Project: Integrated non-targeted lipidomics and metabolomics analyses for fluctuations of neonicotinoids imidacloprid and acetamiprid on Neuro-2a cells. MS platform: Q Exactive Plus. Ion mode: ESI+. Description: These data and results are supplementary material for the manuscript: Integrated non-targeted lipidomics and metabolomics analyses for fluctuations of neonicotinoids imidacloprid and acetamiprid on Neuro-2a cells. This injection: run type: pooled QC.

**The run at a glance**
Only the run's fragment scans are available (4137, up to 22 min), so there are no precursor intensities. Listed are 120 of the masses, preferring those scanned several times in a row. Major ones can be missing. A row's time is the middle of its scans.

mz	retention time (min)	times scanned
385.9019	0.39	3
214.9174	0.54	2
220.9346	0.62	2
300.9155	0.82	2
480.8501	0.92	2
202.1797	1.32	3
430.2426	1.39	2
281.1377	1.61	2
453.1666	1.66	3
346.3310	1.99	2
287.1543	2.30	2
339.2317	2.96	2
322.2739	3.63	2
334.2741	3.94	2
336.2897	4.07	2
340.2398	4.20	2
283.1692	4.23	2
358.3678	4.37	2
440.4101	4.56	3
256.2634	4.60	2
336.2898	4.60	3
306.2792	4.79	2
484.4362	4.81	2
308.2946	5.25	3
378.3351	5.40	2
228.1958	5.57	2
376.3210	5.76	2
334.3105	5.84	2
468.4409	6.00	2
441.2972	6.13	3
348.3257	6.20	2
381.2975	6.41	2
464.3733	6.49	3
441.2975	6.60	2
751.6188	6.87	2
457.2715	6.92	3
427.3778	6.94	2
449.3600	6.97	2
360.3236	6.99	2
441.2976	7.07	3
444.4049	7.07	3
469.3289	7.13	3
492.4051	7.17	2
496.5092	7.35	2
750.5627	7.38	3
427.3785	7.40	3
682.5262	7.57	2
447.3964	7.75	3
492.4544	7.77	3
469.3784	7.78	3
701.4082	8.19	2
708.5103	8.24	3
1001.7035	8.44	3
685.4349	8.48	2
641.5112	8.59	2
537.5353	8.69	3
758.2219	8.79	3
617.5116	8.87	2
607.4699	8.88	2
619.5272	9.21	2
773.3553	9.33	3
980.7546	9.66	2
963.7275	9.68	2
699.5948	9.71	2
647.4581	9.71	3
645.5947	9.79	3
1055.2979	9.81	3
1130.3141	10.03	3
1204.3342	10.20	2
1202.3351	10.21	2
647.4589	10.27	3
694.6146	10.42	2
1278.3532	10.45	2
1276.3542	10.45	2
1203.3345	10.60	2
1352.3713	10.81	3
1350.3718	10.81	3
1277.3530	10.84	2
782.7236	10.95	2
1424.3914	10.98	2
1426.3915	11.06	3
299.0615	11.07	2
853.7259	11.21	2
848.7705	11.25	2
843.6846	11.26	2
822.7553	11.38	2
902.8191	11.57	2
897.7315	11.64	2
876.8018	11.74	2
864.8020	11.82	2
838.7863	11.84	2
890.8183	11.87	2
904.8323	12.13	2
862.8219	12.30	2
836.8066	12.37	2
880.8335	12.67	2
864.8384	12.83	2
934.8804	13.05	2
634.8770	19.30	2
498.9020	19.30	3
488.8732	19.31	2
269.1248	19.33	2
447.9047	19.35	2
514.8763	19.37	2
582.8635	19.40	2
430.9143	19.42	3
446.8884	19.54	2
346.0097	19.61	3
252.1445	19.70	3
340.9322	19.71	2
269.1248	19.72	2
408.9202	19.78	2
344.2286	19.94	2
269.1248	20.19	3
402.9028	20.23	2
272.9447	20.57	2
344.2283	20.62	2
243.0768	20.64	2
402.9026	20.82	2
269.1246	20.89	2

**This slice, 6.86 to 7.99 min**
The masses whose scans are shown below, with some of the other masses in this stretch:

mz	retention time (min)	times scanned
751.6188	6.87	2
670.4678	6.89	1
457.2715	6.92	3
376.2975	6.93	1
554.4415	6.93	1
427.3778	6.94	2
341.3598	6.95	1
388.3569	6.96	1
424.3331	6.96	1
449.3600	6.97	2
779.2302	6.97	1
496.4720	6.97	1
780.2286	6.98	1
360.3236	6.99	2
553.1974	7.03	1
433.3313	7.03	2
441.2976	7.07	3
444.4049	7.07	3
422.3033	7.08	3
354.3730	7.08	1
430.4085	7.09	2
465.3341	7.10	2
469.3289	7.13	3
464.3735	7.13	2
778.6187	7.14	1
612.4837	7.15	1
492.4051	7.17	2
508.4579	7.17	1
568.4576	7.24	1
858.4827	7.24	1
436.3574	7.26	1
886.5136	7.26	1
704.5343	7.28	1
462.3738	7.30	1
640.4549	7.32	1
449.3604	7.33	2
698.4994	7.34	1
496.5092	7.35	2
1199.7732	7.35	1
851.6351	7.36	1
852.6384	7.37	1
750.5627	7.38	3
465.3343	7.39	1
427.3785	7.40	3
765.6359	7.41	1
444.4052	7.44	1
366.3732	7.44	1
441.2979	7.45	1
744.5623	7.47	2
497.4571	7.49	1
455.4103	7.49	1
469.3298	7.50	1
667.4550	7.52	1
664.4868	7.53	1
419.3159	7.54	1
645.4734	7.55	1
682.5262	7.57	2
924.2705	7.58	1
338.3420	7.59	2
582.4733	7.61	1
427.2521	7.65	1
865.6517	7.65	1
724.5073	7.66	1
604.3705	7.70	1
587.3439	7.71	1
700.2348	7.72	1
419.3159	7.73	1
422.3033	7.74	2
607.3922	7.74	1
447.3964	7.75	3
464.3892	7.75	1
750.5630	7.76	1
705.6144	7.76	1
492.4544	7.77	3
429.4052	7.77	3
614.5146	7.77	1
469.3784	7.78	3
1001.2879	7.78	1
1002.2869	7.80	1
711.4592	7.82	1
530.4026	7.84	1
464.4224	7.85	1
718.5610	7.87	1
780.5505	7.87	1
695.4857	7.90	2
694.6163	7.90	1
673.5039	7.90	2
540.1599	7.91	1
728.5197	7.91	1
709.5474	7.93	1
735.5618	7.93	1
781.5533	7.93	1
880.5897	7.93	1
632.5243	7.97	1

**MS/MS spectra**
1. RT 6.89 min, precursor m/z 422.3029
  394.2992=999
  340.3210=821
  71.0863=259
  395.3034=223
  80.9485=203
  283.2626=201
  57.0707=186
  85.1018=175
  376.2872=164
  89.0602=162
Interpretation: Ion formula probably C23H45KNO3+. Another ion of the same compound would help confirm this.

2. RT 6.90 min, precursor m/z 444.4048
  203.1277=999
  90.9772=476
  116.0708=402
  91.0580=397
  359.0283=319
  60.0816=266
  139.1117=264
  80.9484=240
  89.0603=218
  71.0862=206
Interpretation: Ion formula probably C26H54NO4+. This scan alone may not settle the call. (p = 0.69).
Peak formulas, by exact mass:
- 203.1277: C10H19O4+
- 139.1117: C9H15O+
- 71.0862: C5H11+

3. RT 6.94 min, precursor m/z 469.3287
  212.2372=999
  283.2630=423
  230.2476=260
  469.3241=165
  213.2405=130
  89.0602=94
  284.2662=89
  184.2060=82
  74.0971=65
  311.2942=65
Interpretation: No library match. Formula: undetermined. Fragments with one fitting formula: 89.0602 C4H9O2+, 74.0971 C4H12N+.

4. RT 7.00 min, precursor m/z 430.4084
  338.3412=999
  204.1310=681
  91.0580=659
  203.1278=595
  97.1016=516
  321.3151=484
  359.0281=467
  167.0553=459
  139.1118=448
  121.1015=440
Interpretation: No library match. Formula: undetermined. Fragments with one fitting formula: 121.1015 C9H13+, 97.1016 C7H13+.

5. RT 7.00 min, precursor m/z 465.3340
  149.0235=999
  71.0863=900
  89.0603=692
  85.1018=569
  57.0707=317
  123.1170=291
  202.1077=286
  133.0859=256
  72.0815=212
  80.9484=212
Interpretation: Ion formula probably C26H50KO4+. Another ion of the same compound would help confirm this. (p = 0.56).
Peak formulas, by exact mass:
- 85.1018: C6H13+
- 71.0863: C5H11+
- 57.0707: C4H9+

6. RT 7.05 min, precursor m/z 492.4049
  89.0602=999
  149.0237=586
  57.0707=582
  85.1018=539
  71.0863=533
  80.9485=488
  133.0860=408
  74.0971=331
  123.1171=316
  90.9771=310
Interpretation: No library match. Formula: undetermined. Fragments with one fitting formula: 89.0602 C4H9O2+, 85.1018 C6H13+, 74.0971 C4H12N+, 71.0863 C5H11+, 57.0707 C4H9+. Often a marker: 89.0602 (polyethylene glycol unit); isomers are possible.

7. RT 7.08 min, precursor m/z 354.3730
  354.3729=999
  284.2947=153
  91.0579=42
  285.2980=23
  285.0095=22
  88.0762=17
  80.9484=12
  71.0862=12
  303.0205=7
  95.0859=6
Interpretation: Ion C23H48NO+, likely [M+H]+ of C23H47NO; structure open. (p = 0.99).
Chance of each structure for C23H47NO [M+H]+:
- 0.11 CCCCCCCCCCCCCCCCCC(=O)NCC(C)CC (in silico)
- 0.03 amylamine-C18:0, CCCCCCCCCCCCCCCCCC(=O)NCCCCC
- 0.86 something else
Peak formulas, by exact mass:
- 354.3729: C23H48NO+ (precursor)
- 284.2947: C18H38NO+ (loss of C5H10)
- 95.0859: C7H11+
- 88.0762: C4H10NO+
- 71.0862: C5H11+

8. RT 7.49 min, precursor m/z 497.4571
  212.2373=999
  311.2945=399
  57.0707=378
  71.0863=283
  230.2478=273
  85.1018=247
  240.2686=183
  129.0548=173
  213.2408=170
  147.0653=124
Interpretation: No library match. Formula: undetermined. Fragments with one fitting formula: 129.0548 C6H9O3+, 85.1018 C6H13+, 71.0863 C5H11+, 57.0707 C4H9+.

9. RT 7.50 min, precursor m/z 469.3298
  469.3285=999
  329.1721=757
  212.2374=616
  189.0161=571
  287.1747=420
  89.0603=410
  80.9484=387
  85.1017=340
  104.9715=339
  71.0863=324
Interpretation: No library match. Formula: undetermined. Fragments with one fitting formula: 89.0603 C4H9O2+, 85.1017 C6H13+, 71.0863 C5H11+. Often a marker: 89.0603 (polyethylene glycol unit); isomers are possible.

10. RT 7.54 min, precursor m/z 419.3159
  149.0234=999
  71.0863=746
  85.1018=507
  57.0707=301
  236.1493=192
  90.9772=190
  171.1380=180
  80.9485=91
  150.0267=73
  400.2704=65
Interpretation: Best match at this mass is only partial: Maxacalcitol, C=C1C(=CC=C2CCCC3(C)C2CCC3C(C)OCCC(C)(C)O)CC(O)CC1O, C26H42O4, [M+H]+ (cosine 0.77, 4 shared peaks). Formula candidates: C26H43O4+ 0.86. Assuming C26H43O4+: assigned ions: 171.1380 C10H19O2+, 149.0234 C8H5O3+, 85.1018 C6H13+, 71.0863 C5H11+, 57.0707 C4H9+.

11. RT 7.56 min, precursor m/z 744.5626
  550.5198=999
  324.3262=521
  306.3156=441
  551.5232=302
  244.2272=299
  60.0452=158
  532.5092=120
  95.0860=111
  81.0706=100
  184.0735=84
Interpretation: [M+H]+ of C41H77NO10; a weak lead is CCCCCCCCCCCCC(O)C(=O)NC(COC1OC(C(=O)O)C(O)C(O)C1O)C(O)CCCCCCCCCC1CC1CCCCCC or something close to it. (p = 0.52).
Chance of each structure for C41H77NO10 [M+H]+:
- 0.41 CCCCCCCCCCCCC(O)C(=O)NC(COC1OC(C(=O)O)C(O)C(O)C1O)C(O)CCCCCCCCCC1CC1CCCCCC
- 0.59 something else
Peak formulas, by exact mass:
- 550.5198: C35H68NO3+
- 532.5092: C35H66NO2+
- 324.3262: C21H42NO+
- 306.3156: C21H40N+
- 244.2272: C14H30NO2+
- 95.0860: C7H11+
- 81.0706: C6H9+
- 60.0452: C2H6NO+

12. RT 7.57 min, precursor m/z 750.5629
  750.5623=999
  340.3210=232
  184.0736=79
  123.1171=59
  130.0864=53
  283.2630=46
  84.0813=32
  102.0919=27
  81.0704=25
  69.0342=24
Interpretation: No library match. Formula: undetermined. Fragments with one fitting formula: 130.0864 C6H12NO2+, 102.0919 C5H12NO+, 84.0813 C5H10N+, 81.0704 C6H9+, 69.0342 C4H5O+.

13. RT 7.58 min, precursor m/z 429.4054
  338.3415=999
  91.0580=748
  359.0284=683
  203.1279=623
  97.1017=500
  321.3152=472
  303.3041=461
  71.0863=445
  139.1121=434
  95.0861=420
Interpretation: Ion formula probably C25H53N2O3+. This scan alone may not settle the call. (p = 0.75).
Peak formulas, by exact mass:
- 338.3415: C22H44NO+ (loss of C3H9NO2)
- 321.3152: C22H41O+
- 139.1121: C9H15O+
- 97.1017: C7H13+
- 95.0861: C7H11+
- 71.0863: C5H11+

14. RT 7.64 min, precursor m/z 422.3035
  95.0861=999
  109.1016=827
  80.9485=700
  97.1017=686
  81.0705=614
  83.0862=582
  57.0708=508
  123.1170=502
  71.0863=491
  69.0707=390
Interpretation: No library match. Formula: undetermined. Fragments with one fitting formula: 109.1016 C8H13+, 97.1017 C7H13+, 95.0861 C7H11+, 83.0862 C6H11+, 81.0705 C6H9+, 71.0863 C5H11+, 69.0707 C5H9+.

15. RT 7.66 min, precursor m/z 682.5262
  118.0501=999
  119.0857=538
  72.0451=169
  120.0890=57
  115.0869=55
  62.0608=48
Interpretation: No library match. Formula: undetermined. Fragments with one fitting formula: 119.0857 C9H11+, 118.0501 C4H8NO3+, 115.0869 C5H11N2O+, 72.0451 C3H6NO+.

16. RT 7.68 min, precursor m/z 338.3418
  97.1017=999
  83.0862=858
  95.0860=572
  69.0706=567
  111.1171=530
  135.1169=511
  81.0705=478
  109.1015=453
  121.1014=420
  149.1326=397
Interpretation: Ion C22H44NO+, likely [M+H]+ of C22H43NO; structure open. (p = 0.96). Likely class: Fatty Acyls.
Peak formulas, by exact mass:
- 149.1326: C11H17+
- 135.1169: C10H15+
- 121.1014: C9H13+
- 111.1171: C8H15+
- 109.1015: C8H13+
- 97.1017: C7H13+
- 95.0860: C7H11+
- 83.0862: C6H11+
- 81.0705: C6H9+
- 69.0706: C5H9+

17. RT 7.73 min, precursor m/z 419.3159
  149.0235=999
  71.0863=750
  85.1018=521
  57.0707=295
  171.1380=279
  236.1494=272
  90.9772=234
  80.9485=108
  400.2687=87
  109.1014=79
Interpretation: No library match. Formula candidates: C26H43O4+ 0.82. Assuming C26H43O4+: assigned product ions: 171.1380 C10H19O2+, 149.0235 C8H5O3+, 109.1014 C8H13+, 85.1018 C6H13+, 71.0863 C5H11+, 57.0707 C4H9+.

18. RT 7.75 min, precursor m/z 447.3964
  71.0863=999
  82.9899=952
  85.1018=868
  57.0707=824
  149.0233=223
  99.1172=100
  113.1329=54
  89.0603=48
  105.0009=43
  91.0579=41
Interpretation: Ion C26H56O3P+, likely [M+H]+ of C26H55O3P; structure open. (p = 0.88).
Peak formulas, by exact mass:
- 113.1329: C8H17+
- 99.1172: C7H15+
- 85.1018: C6H13+
- 82.9899: H4O3P+
- 71.0863: C5H11+
- 57.0707: C4H9+

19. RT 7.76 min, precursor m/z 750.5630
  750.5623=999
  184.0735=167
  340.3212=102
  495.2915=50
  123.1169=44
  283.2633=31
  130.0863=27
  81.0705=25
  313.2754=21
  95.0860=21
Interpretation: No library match. Formula: undetermined. Fragments with one fitting formula: 95.0860 C7H11+, 81.0705 C6H9+.

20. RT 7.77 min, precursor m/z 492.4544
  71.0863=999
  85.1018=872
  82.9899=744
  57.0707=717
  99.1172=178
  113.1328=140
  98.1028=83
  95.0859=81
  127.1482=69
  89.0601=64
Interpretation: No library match. Formula: undetermined. Fragments with one fitting formula: 127.1482 C9H19+, 113.1328 C8H17+, 99.1172 C7H15+, 95.0859 C7H11+, 89.0601 C4H9O2+, 85.1018 C6H13+, 71.0863 C5H11+, 57.0707 C4H9+.

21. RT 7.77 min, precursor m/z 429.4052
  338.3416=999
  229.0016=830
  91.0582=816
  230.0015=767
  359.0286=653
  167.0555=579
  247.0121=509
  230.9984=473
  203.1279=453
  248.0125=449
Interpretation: Ion formula probably C25H53N2O3+. This scan alone may not settle the call. Some main peaks are unassigned, so the spectrum may be mixed.

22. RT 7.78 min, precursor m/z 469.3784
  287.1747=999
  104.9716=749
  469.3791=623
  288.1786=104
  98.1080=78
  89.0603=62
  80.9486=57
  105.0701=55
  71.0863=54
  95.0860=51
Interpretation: Appears at about the same time as scan 18, and together they fit one molecule, C26H55O3P, as [M+H]+ there and [M+Na]+ here. So this ion is probably C26H55NaO3P+.
Chance of each structure for C26H55O3P [M+Na]+:
- 0.33 ditridecyl hydrogen phosphite, CCCCCCCCCCCCCOP(O)OCCCCCCCCCCCCC
- 0.11 bis(11-methyldodecyl) hydrogen phosphite, CC(C)CCCCCCCCCCOP(O)OCCCCCCCCCCC(C)C
- 0.56 something else
Peak formulas, by exact mass:
- 469.3791: C26H55NaO3P+ (precursor)
- 287.1747: C13H29NaO3P+
- 105.0701: C8H9+
- 104.9716: H3NaO3P+
- 95.0860: C7H11+
- 71.0863: C5H11+

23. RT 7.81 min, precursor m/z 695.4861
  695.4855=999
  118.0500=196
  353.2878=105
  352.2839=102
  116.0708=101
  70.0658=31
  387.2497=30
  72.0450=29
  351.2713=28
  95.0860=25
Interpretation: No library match. Formula: undetermined. Fragments with one fitting formula: 118.0500 C4H8NO3+, 116.0708 C5H10NO2+, 95.0860 C7H11+, 72.0450 C3H6NO+, 70.0658 C4H8N+. Often a marker: 70.0658 (proline immonium); isomers are possible.

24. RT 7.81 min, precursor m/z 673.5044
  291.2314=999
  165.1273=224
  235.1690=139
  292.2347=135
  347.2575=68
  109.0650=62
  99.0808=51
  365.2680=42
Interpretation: [M+H]+ of C41H68O7; a weak lead is CCCCCc1cc(C)c(CCCCCCCCC(=O)OCC(CO)OC(=O)CCCCCCCCc2oc(CCCCC)cc2C)o1 or something close to it. (p = 0.52).
Chance of each structure for C41H68O7 [M+H]+:
- 0.41 CCCCCc1cc(C)c(CCCCCCCCC(=O)OCC(CO)OC(=O)CCCCCCCCc2oc(CCCCC)cc2C)o1
- 0.04 CCCCCc1cc(C)c(CCCCCCCCC(=O)OCC(CO)OC(=O)CCCCCCCCCCc2oc(CCC)cc2C)o1
- 0.55 something else
Peak formulas, by exact mass:
- 291.2314: C19H31O2+
- 235.1690: C15H23O2+
- 165.1273: C11H17O+
- 109.0650: C7H9O+
- 99.0808: C6H11O+

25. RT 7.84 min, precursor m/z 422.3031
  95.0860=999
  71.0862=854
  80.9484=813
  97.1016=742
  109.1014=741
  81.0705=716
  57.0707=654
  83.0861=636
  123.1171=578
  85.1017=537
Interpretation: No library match. Formula: undetermined. Fragments with one fitting formula: 109.1014 C8H13+, 97.1016 C7H13+, 95.0860 C7H11+, 85.1017 C6H13+, 83.0861 C6H11+, 81.0705 C6H9+, 71.0862 C5H11+, 57.0707 C4H9+.

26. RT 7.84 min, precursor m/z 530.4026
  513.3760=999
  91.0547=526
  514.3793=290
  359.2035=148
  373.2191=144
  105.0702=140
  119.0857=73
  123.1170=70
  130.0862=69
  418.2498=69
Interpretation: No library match. Formula candidates: C27H57NNaO7+ 0.42; C33H56NO2S+ 0.22. Fragments with one fitting formula: 119.0857 C9H11+, 105.0702 C8H9+, 91.0547 C7H7+. Often a marker: 91.0547 (benzyl or tropylium); isomers are possible.

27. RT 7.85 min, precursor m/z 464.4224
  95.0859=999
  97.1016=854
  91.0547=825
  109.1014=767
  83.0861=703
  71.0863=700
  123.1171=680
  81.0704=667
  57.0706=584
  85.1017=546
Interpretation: Ion C26H59NO3P+, likely [M+NH4]+ of C26H55O3P; structure open. Another ion of the same compound would help confirm this. (p = 0.78).
Peak formulas, by exact mass:
- 109.1014: C8H13+
- 97.1016: C7H13+
- 95.0859: C7H11+
- 91.0547: C7H7+
- 85.1017: C6H13+
- 83.0861: C6H11+
- 81.0704: C6H9+
- 71.0863: C5H11+
- 57.0706: C4H9+

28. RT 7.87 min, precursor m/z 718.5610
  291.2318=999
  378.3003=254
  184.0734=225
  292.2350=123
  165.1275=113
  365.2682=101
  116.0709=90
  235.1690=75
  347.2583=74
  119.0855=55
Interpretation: Ion formula probably C43H76NO7+. (p = 0.67).
Peak formulas, by exact mass:
- 378.3003: C23H40NO3+
- 365.2682: C22H37O4+
- 347.2583: C22H35O3+
- 291.2318: C19H31O2+
- 235.1690: C15H23O2+
- 165.1275: C11H17O+
- 119.0855: C9H11+

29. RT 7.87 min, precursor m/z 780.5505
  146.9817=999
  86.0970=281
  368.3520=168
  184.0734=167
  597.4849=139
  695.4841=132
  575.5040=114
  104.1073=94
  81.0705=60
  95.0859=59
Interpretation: Ion C42H80NNaO8P+, likely [M+Na]+ of C42H80NO8P; structure open. (p = 0.80).
Peak formulas, by exact mass:
- 368.3520: C23H46NO2+
- 146.9817: C2H5NaO4P+
- 104.1073: C5H14NO+
- 95.0859: C7H11+
- 86.0970: C5H12N+
- 81.0705: C6H9+

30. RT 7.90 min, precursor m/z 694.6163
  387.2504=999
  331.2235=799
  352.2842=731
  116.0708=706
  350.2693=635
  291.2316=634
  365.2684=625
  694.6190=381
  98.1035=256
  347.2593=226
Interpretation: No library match. Formula: undetermined. Fragments with one fitting formula: 116.0708 C5H10NO2+.

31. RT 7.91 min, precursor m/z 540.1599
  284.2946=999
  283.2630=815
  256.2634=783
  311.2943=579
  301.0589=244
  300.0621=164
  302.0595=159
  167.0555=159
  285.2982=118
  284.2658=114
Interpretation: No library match. Formula: undetermined.

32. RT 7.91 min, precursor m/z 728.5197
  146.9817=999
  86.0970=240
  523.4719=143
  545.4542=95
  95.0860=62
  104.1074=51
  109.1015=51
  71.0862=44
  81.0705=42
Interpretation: Ion C38H76NNaO8P+, likely [M+Na]+ of C38H76NO8P; structure open. (p = 0.91).
Peak formulas, by exact mass:
- 545.4542: C33H62NaO4+
- 146.9817: C2H5NaO4P+
- 109.1015: C8H13+
- 104.1074: C5H14NO+
- 95.0860: C7H11+
- 86.0970: C5H12N+
- 81.0705: C6H9+
- 71.0862: C5H11+

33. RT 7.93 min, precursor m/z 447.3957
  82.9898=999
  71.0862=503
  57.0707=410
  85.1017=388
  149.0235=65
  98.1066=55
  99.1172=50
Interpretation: Ion C26H56O3P+, likely [M+H]+ of C26H55O3P; structure open. (p = 0.88).
Peak formulas, by exact mass:
- 99.1172: C7H15+
- 85.1017: C6H13+
- 82.9898: H4O3P+
- 71.0862: C5H11+
- 57.0707: C4H9+

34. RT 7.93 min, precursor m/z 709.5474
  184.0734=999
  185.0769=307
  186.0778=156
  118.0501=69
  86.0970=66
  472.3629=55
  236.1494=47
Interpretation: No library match. Formula: undetermined. Fragments with one fitting formula: 118.0501 C4H8NO3+, 86.0970 C5H12N+.

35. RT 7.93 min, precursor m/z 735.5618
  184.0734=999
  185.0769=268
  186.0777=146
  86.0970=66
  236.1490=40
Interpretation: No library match. Formula candidates: C39H80N2O8P+ 0.17. Fragments with one fitting formula: 86.0970 C5H12N+.

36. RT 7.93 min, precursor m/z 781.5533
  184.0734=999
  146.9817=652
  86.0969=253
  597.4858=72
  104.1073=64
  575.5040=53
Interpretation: Ion formula probably C42H80NNaO8P+. The selected precursor is its M+1 isotope peak. (p = 0.82)

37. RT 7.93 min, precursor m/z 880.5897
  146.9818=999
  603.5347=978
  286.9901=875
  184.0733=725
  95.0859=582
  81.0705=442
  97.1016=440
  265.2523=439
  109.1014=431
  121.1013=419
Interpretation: Ion formula probably C45H87NO13P+. (p = 0.67).
Peak formulas, by exact mass:
- 603.5347: C39H71O4+
- 265.2523: C18H33O+
- 184.0733: C5H15NO4P+
- 121.1013: C9H13+
- 109.1014: C8H13+
- 97.1016: C7H13+
- 95.0859: C7H11+
- 81.0705: C6H9+

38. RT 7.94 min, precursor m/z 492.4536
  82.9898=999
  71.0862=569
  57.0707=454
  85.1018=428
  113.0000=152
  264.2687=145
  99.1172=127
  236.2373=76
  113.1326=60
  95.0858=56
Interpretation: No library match. Formula: undetermined. Fragments with one fitting formula: 113.1326 C8H17+, 99.1172 C7H15+, 95.0858 C7H11+, 85.1018 C6H13+, 71.0862 C5H11+, 57.0707 C4H9+.

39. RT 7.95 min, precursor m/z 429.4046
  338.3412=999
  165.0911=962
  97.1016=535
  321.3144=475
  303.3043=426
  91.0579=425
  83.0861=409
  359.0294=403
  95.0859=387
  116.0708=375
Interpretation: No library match. Formula candidates: C25H53N2O3+ 0.54. The first would be C25H52N2O3 as [M+H]+. Assuming C25H53N2O3+: fragment formulas: 338.3412 C22H44NO+, 303.3043 C22H39+, 165.0911 C10H13O2+, 116.0708 C5H10NO2+, 97.1016 C7H13+, 95.0859 C7H11+, 83.0861 C6H11+. Neutral losses: C3H9NO2 to 338.3412.

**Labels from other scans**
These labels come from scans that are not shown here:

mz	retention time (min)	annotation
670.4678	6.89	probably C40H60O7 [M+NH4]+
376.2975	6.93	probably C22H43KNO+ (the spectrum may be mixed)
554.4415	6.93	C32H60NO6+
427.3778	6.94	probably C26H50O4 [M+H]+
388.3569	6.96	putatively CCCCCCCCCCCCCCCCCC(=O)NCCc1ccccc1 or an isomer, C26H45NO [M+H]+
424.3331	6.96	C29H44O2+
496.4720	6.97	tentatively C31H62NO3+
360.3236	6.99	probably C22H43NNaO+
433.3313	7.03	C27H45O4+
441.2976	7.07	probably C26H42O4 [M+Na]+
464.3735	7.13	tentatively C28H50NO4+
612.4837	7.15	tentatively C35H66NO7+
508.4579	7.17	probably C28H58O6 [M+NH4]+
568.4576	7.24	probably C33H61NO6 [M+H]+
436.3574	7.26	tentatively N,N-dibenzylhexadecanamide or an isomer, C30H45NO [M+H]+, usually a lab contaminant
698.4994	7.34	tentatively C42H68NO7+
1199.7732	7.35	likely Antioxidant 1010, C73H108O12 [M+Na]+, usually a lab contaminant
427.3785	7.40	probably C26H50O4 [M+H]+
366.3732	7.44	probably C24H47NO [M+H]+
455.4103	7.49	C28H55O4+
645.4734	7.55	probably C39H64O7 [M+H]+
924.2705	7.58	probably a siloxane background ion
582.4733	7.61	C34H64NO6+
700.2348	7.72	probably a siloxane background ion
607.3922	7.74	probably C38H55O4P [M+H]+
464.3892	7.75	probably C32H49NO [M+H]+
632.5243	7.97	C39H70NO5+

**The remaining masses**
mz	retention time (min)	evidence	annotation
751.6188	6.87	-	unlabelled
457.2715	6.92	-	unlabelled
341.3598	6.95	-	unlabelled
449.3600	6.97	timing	probably [M+Na]+ of the molecule that gives 427.3778 (C26H50O4)
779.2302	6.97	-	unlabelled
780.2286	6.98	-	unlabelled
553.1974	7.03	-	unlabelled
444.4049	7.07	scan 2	tentatively C26H54NO4+
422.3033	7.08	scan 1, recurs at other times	tentatively C23H45KNO3+ (perhaps background, or a peak's tail)
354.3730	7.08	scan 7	probably C23H47NO [M+H]+
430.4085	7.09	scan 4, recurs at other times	unlabelled (perhaps background, or a peak's tail)
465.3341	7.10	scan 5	tentatively C26H50KO4+
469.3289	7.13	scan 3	unlabelled
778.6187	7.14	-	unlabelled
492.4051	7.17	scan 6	unlabelled
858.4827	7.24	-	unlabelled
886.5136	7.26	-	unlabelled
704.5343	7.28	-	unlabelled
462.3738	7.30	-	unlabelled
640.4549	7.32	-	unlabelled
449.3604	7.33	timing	probably [M+Na]+ of the molecule that gives 427.3785 (C26H50O4)
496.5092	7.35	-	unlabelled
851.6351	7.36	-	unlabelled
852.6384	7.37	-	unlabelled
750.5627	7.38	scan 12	unlabelled
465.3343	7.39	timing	probably [M+K]+ of the molecule that gives 427.3785 (C26H50O4)
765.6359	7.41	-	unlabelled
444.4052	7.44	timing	probably [M+NH4]+ of the molecule that gives 427.3785 (C26H50O4)
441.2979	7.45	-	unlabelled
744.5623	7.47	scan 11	tentatively CCCCCCCCCCCCC(O)C(=O)NC(COC1OC(C(=O)O)C(O)C(O)C1O)C(O)CCCCCCCCCC1CC1CCCCCC or an isomer, C41H77NO10 [M+H]+
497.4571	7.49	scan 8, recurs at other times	unlabelled (perhaps background, or a peak's tail)
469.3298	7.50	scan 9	unlabelled
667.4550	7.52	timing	probably [M+Na]+ of the molecule that gives 645.4734 (C39H64O7)
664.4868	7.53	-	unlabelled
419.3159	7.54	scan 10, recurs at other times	unlabelled (perhaps background, or a peak's tail)
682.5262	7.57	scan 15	unlabelled
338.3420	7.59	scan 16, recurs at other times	probably C22H43NO [M+H]+ (perhaps background, or a peak's tail)
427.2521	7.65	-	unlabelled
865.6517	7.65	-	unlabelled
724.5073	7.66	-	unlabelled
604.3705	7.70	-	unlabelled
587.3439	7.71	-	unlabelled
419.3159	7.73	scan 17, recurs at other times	unlabelled (perhaps background, or a peak's tail)
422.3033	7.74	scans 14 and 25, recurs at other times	unlabelled (perhaps background, or a peak's tail)
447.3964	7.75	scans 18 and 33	probably C26H55O3P [M+H]+
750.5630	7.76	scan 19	unlabelled
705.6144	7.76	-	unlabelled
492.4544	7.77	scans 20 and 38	unlabelled
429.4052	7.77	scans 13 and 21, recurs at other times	tentatively C25H53N2O3+ (perhaps background, or a peak's tail)
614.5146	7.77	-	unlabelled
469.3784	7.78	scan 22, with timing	probably [M+Na]+ of the molecule that gives 447.3964 (C26H55O3P)
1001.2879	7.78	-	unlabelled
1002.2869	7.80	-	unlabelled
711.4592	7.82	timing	probably [M+K]+ of the molecule that gives 673.5039 (C41H68O7)
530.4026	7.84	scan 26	unlabelled
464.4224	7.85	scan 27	probably C26H55O3P [M+NH4]+
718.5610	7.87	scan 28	tentatively C43H76NO7+
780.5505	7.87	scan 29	probably C42H80NO8P [M+Na]+
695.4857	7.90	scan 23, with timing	probably [M+Na]+ of the molecule that gives 673.5039 (C41H68O7)
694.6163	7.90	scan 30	unlabelled
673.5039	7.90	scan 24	tentatively CCCCCc1cc(C)c(CCCCCCCCC(=O)OCC(CO)OC(=O)CCCCCCCCc2oc(CCCCC)cc2C)o1 or an isomer, C41H68O7 [M+H]+
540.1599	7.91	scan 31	unlabelled
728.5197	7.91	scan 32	probably C38H76NO8P [M+Na]+
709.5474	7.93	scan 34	unlabelled
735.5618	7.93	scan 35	unlabelled
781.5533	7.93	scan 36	perhaps an isotope peak of C42H80NNaO8P+
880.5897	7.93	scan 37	tentatively C45H87NO13P+

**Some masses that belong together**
- At 6.94 min, 2 masses probably come from one molecule, C26H50O4: 427.3778 [M+H]+ and 449.3600 [M+Na]+.
- At 7.40 min, 4 masses probably come from one molecule, C26H50O4: 427.3785 [M+H]+, 449.3604 [M+Na]+, 444.4052 [M+NH4]+ and 465.3343 [M+K]+.
- At 7.55 min, 2 masses probably come from one molecule, C39H64O7: 645.4734 [M+H]+ and 667.4550 [M+Na]+.
- At 7.75 min, 2 masses probably come from one molecule, C26H55O3P: 447.3964 [M+H]+ and 469.3784 [M+Na]+.
- At 7.90 min, 3 masses probably come from one molecule, tentatively CCCCCc1cc(C)c(CCCCCCCCC(=O)OCC(CO)OC(=O)CCCCCCCCc2oc(CCCCC)cc2C)o1 or an isomer (C41H68O7): 673.5039 [M+H]+, 695.4857 [M+Na]+ and 711.4592 [M+K]+.